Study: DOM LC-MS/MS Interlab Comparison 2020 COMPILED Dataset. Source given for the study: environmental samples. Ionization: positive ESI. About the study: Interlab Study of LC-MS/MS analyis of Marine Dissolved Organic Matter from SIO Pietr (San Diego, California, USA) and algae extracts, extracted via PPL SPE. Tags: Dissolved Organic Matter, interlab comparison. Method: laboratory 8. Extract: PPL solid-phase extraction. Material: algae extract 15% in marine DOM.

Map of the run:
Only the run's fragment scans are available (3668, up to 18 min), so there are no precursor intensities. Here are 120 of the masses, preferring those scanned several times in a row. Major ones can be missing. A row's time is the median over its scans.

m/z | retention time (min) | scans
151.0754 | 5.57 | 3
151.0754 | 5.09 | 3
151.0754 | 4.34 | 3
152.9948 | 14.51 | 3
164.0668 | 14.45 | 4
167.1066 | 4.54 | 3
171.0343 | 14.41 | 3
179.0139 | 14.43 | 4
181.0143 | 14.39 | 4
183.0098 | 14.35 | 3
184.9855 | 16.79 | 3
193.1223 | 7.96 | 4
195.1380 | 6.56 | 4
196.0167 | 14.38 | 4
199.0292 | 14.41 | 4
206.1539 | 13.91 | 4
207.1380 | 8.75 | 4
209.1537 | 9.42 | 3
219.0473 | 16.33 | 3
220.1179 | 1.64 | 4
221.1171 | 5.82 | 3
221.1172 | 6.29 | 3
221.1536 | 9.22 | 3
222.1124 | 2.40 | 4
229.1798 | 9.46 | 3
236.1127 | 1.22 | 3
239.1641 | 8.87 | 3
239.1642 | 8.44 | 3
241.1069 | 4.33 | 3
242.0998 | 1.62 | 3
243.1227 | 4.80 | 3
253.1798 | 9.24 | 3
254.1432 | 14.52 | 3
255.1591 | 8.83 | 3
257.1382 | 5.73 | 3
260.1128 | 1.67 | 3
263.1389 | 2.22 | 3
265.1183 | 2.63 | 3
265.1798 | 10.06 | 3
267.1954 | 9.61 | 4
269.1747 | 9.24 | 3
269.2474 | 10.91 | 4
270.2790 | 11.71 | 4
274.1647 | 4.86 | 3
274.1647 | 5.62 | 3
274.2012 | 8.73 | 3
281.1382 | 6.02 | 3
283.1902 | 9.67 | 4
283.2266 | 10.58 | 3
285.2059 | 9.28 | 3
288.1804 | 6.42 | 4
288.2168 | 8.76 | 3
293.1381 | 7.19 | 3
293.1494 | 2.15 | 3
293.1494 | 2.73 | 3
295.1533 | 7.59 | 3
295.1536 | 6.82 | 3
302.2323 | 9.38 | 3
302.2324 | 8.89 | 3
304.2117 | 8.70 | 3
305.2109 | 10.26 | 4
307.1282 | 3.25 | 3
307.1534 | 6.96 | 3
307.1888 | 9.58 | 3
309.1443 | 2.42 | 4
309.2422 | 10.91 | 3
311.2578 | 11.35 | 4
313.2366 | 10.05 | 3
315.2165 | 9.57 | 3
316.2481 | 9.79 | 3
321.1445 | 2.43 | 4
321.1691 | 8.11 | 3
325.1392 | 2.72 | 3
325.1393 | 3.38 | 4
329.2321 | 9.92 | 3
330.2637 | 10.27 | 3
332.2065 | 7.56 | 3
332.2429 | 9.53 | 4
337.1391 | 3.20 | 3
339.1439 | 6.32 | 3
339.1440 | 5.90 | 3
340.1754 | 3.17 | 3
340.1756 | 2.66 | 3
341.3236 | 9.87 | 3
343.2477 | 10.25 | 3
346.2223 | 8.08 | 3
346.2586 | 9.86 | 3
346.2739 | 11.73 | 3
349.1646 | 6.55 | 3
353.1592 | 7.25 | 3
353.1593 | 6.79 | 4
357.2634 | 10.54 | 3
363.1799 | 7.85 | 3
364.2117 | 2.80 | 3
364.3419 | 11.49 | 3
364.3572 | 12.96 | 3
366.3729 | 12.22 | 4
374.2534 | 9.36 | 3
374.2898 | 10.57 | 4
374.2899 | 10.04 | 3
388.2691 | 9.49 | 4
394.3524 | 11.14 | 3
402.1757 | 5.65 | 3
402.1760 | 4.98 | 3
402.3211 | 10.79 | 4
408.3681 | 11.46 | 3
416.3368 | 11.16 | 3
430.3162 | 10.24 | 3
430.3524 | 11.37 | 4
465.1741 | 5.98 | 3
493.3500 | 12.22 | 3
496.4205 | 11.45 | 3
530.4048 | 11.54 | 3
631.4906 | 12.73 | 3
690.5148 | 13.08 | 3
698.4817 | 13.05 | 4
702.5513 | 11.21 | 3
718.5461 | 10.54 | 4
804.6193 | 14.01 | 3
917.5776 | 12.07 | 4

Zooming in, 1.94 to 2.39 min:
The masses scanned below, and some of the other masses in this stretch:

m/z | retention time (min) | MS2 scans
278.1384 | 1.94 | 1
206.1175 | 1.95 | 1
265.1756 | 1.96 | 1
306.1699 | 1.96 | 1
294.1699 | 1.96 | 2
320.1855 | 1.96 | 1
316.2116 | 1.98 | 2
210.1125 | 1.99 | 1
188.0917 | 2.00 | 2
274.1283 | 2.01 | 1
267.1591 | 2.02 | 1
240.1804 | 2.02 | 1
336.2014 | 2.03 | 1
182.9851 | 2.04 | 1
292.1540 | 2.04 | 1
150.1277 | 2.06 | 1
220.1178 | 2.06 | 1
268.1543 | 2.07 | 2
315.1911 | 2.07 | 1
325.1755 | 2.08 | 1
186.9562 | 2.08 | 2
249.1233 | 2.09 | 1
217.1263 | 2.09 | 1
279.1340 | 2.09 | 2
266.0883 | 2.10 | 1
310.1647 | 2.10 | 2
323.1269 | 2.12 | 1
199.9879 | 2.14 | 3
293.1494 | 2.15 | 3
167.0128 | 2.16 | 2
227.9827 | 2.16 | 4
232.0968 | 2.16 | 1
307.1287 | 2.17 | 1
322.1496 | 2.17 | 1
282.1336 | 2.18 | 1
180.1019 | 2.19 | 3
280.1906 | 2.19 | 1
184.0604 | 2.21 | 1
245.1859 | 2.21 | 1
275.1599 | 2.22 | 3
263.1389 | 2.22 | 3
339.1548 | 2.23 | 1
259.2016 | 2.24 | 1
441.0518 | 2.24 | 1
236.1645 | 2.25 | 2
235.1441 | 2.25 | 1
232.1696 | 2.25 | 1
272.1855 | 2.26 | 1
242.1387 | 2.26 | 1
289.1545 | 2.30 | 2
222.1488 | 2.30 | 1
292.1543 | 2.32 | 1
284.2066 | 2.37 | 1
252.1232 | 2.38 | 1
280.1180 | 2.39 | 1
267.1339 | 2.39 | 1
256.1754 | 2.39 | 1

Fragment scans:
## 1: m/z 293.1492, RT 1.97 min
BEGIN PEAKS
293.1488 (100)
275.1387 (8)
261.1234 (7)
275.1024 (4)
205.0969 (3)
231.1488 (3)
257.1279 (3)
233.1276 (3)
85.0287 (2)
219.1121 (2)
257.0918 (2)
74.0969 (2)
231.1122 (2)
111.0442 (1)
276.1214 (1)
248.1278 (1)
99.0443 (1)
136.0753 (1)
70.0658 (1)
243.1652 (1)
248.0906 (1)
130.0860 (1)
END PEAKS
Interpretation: Tentative composition C15H21N2O4+. Confidence 0.67.
Assigned peaks:
  70.0658 = C4H8N+
  74.0969 = C4H12N+
  85.0287 = C4H5O2+
  99.0443 = C5H7O2+
  111.0442 = C6H7O2+
  130.0860 = C6H12NO2+
  136.0753 = C8H10NO+
  205.0969 = C11H13N2O2+
  231.1488 = C14H19N2O+
  248.1278 = C14H18NO3+
  261.1234 = C14H17N2O3+
  275.1387 = C15H19N2O3+
  293.1488 = C15H21N2O4+ (precursor)

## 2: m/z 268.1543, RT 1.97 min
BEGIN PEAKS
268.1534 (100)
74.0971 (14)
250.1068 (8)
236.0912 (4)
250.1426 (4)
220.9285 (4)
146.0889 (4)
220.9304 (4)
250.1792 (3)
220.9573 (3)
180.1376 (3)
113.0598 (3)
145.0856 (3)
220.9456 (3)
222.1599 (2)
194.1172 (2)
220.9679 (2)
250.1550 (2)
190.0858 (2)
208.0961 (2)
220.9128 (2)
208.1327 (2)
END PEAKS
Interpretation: Tentative composition C14H22NO4+.

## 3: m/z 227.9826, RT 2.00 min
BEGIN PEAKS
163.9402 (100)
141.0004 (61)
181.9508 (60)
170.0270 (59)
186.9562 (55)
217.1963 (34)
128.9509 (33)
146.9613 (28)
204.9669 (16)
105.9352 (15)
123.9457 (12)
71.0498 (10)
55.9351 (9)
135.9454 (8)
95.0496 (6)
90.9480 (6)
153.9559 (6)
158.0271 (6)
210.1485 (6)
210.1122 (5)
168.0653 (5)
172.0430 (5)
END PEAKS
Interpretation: Likely inorganic or metal-containing ion. Confidence 0.80.

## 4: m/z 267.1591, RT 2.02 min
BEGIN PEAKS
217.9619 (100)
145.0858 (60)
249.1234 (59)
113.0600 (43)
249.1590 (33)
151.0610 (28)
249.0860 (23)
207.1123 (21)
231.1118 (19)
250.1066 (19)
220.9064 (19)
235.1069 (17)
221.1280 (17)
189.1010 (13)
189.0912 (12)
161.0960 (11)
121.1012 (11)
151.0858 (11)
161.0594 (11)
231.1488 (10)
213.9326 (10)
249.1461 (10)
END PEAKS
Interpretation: Mass differences fit C6H10O4 to 121.1012. Fragments with one fitting formula: 161.0960 C11H13O+, 145.0858 C7H13O3+, 121.1012 C9H13+, 113.0600 C6H9O2+.

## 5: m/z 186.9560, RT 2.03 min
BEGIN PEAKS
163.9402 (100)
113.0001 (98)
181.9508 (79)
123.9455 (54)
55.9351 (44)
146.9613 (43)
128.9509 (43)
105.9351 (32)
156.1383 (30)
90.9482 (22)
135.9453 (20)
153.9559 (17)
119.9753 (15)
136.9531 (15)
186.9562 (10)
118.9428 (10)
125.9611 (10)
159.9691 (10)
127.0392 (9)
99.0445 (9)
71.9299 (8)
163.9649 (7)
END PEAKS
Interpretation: Likely inorganic or metal-containing ion. Confidence 0.80.

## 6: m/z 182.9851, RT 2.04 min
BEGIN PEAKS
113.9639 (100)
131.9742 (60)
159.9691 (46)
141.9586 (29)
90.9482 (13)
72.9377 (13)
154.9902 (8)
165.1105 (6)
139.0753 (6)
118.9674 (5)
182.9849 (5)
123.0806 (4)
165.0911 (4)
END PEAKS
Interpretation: Likely inorganic or metal-containing ion. Confidence 0.80.

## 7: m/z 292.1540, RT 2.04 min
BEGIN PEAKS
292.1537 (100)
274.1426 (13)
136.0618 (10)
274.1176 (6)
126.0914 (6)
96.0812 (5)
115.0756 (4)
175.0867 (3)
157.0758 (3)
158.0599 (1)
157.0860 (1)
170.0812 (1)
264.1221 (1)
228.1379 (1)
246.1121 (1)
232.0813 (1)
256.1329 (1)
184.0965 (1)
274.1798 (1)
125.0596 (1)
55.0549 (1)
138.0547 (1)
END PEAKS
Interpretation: Tentative composition C16H22NO4+.

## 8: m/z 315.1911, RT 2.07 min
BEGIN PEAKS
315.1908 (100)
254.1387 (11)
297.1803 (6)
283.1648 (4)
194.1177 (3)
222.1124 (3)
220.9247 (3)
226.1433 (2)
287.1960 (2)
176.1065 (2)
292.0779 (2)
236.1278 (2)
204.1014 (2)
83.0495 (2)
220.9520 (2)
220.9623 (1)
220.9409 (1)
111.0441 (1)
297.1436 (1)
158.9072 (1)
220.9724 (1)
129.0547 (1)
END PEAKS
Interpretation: Tentative composition C15H27N2O5+. Confidence 0.67.
Assigned peaks:
  83.0495 = C5H7O+
  111.0441 = C6H7O2+
  129.0547 = C6H9O3+
  194.1177 = C11H16NO2+
  204.1014 = C12H14NO2+
  222.1124 = C12H16NO3+
  226.1433 = C12H20NO3+
  236.1278 = C13H18NO3+
  254.1387 = C13H20NO4+
  315.1908 = C15H27N2O5+ (precursor)

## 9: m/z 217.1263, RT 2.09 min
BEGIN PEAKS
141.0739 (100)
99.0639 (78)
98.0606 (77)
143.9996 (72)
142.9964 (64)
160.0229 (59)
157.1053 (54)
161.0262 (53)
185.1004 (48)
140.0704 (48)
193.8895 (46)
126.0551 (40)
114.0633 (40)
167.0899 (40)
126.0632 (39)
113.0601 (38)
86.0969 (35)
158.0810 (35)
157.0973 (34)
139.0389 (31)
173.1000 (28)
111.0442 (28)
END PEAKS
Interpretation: Ion formula C10H18NO4+; adduct and structure open. The selected precursor is its M+1 isotope peak.

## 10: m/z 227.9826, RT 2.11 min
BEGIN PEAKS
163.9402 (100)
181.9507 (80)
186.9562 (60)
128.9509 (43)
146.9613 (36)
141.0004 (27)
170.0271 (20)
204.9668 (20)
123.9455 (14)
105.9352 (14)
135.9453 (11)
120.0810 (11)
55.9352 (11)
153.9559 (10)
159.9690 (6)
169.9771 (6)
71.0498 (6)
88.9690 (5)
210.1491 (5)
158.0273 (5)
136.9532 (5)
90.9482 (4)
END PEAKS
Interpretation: Likely inorganic or metal-containing ion. Confidence 0.80.

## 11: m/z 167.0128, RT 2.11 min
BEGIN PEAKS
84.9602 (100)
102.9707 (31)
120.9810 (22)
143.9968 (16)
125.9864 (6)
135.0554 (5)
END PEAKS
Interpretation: Likely inorganic or metal-containing ion. Confidence 0.80.

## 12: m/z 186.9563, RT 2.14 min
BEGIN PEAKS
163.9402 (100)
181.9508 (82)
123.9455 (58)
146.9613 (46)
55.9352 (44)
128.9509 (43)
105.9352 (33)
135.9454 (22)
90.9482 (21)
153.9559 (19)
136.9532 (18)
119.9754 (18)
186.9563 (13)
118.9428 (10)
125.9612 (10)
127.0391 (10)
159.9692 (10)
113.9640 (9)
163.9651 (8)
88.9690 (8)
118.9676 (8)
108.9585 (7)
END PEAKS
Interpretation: Likely inorganic or metal-containing ion. Confidence 0.80.

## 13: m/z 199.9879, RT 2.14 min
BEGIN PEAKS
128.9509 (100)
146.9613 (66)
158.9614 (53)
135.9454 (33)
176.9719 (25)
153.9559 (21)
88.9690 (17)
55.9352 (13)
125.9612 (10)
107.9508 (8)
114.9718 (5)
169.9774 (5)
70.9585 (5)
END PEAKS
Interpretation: Likely inorganic or metal-containing ion. Confidence 0.80.

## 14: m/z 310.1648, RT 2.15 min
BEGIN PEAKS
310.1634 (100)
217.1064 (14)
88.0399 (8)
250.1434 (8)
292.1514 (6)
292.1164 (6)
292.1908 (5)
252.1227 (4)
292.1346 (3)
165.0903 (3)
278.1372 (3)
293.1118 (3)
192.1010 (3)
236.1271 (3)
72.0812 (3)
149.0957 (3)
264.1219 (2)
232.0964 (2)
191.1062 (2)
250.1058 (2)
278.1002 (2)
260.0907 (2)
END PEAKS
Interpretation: Mass differences fit C2H4O2 to 250.1434. Fragments with one fitting formula: 88.0399 C3H6NO2+, 72.0812 C4H10N+.

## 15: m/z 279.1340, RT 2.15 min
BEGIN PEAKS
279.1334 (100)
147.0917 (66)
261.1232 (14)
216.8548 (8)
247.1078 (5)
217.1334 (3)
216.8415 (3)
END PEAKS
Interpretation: Tentatively alpha-ribazole, Cc1cc2ncn(C3OC(CO)C(O)C3O)c2cc1C (C14H18N2O4, [M+H]+). Confidence 0.60. Likely class: Nucleoside and nucleotide analogues.
Ranked candidates for C14H18N2O4 [M+H]+:
  alpha-ribazole, Cc1cc2ncn(C3OC(CO)C(O)C3O)c2cc1C: 0.60
  not listed: 0.40
Assigned peaks:
  147.0917 = C9H11N2+
  217.1334 = C13H17N2O+
  247.1078 = C13H15N2O3+
  261.1232 = C14H17N2O3+
  279.1334 = C14H19N2O4+ (precursor)

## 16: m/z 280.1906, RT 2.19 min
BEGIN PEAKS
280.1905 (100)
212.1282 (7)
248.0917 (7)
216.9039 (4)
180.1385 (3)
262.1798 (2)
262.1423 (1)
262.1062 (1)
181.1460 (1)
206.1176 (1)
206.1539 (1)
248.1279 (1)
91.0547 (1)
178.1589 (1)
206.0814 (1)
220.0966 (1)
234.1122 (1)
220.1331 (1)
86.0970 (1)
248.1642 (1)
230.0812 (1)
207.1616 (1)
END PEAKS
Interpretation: Tentative composition C16H26NO3+. Confidence 0.64.
Assigned peaks:
  86.0970 = C5H12N+
  91.0547 = C7H7+
  178.1589 = C12H20N+
  180.1385 = C11H18NO+
  206.1176 = C12H16NO2+
  206.1539 = C13H20NO+
  212.1282 = C11H18NO3+
  220.1331 = C13H18NO2+
  248.1642 = C15H22NO2+
  262.1798 = C16H24NO2+
  280.1905 = C16H26NO3+ (precursor)

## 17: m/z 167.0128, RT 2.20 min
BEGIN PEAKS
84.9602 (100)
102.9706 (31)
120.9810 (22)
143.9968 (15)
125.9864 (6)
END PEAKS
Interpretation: Likely inorganic or metal-containing ion. Confidence 0.80.

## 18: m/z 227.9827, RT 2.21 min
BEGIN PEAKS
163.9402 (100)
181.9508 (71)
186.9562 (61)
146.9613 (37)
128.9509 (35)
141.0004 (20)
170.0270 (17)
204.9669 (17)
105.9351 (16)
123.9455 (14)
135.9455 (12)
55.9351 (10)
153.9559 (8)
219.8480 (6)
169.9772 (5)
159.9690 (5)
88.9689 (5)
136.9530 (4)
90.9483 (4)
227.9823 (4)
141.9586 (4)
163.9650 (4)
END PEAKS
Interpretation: Likely inorganic or metal-containing ion. Confidence 0.80.

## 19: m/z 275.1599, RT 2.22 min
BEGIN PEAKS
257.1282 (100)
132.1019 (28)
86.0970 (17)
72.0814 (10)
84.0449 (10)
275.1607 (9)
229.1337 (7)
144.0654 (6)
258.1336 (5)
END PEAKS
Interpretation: Likely formula C12H22N2O5 ([M+H]+, ion C12H23N2O5+).

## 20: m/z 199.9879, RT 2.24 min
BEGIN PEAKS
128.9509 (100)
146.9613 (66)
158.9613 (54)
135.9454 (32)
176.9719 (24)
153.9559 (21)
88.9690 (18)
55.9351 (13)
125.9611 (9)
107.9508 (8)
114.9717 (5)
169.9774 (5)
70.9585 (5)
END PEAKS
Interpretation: Likely inorganic or metal-containing ion. Confidence 0.80.

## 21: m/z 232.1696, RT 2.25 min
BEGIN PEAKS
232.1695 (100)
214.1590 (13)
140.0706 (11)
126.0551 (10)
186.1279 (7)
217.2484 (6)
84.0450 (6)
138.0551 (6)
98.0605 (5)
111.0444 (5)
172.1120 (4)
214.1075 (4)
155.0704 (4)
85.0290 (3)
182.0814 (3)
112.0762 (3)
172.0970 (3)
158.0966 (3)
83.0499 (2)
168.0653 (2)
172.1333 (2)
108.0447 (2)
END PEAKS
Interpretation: Tentative composition C15H22NO+.

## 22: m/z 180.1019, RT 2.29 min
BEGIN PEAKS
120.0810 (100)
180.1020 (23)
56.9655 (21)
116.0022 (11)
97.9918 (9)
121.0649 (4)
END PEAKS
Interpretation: Tentatively Methyl l-phenylalaninate, COC(=O)C(N)Cc1ccccc1 (C10H13NO2, [M+H]+). Confidence 0.59.
Ranked candidates for C10H13NO2 [M+H]+:
  Methyl l-phenylalaninate, COC(=O)C(N)Cc1ccccc1: 0.59
  not listed: 0.41
Assigned peaks:
  120.0810 = C8H10N+
  121.0649 = C8H9O+
  180.1020 = C10H14NO2+ (precursor)

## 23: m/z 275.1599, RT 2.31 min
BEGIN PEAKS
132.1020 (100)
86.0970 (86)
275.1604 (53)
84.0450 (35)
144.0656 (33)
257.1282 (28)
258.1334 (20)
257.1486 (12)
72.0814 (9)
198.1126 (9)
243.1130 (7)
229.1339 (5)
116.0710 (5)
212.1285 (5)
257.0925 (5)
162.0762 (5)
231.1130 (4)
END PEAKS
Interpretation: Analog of gamma-Glutamylleucine (CC(C)CC(NC(=O)CCC(N)C(=O)O)C(=O)O); mass difference +14.0157, +CH2. That gives C12H22N2O5 ([M+H]+). Suggests one more CH2 (methylated form or homolog). Treat the relationship as a lead only.
Assigned peaks:
  84.0450 = C4H6NO+
  86.0970 = C5H12N+
  116.0710 = C5H10NO2+
  132.1020 = C6H14NO2+
  144.0656 = C6H10NO3+
  198.1126 = C10H16NO3+
  212.1285 = C11H18NO3+
  258.1334 = C12H20NO5+
  275.1604 = C12H23N2O5+ (precursor)

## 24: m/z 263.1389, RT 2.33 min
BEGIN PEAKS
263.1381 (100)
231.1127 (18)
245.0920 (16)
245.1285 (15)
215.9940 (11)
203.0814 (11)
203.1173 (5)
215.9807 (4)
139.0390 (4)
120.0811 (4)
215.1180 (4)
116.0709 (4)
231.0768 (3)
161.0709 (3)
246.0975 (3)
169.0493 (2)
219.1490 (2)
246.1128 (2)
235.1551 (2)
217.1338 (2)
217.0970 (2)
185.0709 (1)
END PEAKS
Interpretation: Likely formula C14H18N2O3 ([M+H]+, ion C14H19N2O3+). Confidence 0.84.
Assigned peaks:
  116.0709 = C5H10NO2+
  120.0811 = C8H10N+
  139.0390 = C7H7O3+
  161.0709 = C9H9N2O+
  185.0709 = C11H9N2O+
  203.0814 = C11H11N2O2+
  215.1180 = C13H15N2O+
  217.0970 = C12H13N2O2+
  217.1338 = C13H17N2O+
  219.1490 = C13H19N2O+
  231.1127 = C13H15N2O2+
  245.1285 = C14H17N2O2+
  246.1128 = C14H16NO3+
  263.1381 = C14H19N2O3+ (precursor)

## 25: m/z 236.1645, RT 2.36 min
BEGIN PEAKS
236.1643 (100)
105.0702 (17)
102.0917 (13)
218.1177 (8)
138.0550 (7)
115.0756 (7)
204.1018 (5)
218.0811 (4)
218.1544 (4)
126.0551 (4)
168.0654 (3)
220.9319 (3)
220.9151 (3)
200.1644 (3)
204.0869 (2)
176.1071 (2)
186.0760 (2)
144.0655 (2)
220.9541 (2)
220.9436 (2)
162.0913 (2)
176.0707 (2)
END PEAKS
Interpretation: Likely formula C14H21NO2 ([M+H]+, ion C14H22NO2+). Confidence 0.96.
Assigned peaks:
  102.0917 = C5H12NO+
  105.0702 = C8H9+
  115.0756 = C6H11O2+
  126.0551 = C6H8NO2+
  138.0550 = C7H8NO2+
  162.0913 = C10H12NO+
  176.1071 = C11H14NO+
  218.1544 = C14H20NO+
  236.1643 = C14H22NO2+ (precursor)

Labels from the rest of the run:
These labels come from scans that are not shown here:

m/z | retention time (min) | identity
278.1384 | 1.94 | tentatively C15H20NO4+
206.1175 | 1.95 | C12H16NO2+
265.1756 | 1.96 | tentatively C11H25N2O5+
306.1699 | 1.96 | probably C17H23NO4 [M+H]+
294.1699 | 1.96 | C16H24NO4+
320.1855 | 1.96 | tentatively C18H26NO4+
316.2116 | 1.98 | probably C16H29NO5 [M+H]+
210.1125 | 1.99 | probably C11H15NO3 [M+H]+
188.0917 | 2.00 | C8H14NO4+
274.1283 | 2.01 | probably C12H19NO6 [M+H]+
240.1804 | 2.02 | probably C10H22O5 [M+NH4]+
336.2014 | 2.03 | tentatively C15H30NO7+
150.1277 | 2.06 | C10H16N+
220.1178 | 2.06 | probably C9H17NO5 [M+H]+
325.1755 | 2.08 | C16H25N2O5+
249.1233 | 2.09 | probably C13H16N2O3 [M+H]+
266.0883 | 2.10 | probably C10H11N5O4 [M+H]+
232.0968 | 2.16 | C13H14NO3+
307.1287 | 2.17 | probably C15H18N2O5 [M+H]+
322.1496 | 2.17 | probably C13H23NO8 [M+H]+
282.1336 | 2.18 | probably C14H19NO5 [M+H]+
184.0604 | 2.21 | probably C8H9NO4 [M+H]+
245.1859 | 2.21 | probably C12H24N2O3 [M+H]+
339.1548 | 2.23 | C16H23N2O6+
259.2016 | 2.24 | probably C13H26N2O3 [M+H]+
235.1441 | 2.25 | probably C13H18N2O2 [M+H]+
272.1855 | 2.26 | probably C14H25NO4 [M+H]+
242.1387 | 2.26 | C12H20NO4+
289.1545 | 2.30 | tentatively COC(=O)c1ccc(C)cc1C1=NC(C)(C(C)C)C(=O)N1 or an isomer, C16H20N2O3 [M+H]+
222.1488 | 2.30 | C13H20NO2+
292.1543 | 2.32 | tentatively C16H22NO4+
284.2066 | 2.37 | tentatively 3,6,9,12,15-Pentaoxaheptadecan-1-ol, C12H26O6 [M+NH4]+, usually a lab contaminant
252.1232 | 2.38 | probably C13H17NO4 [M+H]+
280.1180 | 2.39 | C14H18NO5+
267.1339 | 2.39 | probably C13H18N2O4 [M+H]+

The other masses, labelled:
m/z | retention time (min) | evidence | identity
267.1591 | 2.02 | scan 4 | unlabelled
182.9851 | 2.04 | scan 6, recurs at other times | probably an inorganic or metal-containing ion (perhaps background, or a peak's tail)
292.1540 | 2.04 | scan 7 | tentatively C16H22NO4+
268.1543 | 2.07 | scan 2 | tentatively C14H22NO4+
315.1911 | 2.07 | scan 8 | tentatively C15H27N2O5+
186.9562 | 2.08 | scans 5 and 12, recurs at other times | probably an inorganic or metal-containing ion (perhaps background, or a peak's tail)
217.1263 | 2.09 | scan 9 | perhaps an isotope peak of C10H18NO4+
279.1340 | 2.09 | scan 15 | tentatively alpha-ribazole, C14H18N2O4 [M+H]+
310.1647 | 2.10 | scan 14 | unlabelled
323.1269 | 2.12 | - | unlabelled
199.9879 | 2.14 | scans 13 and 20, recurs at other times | probably an inorganic or metal-containing ion (perhaps background, or a peak's tail)
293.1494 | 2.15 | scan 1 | tentatively C15H21N2O4+
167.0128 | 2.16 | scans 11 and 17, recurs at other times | probably an inorganic or metal-containing ion (perhaps background, or a peak's tail)
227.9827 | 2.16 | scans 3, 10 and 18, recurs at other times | probably an inorganic or metal-containing ion (perhaps background, or a peak's tail)
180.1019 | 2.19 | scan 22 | tentatively Methyl l-phenylalaninate, C10H13NO2 [M+H]+
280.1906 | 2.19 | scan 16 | tentatively C16H26NO3+
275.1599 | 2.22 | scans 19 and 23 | probably C12H22N2O5 [M+H]+
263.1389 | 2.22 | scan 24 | probably C14H18N2O3 [M+H]+
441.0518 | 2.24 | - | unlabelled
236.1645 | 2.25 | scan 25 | probably C14H21NO2 [M+H]+
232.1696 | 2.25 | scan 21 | tentatively C15H22NO+
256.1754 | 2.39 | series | probably a PEG-type polymer or detergent, in a series 44.026 Da apart in neutral mass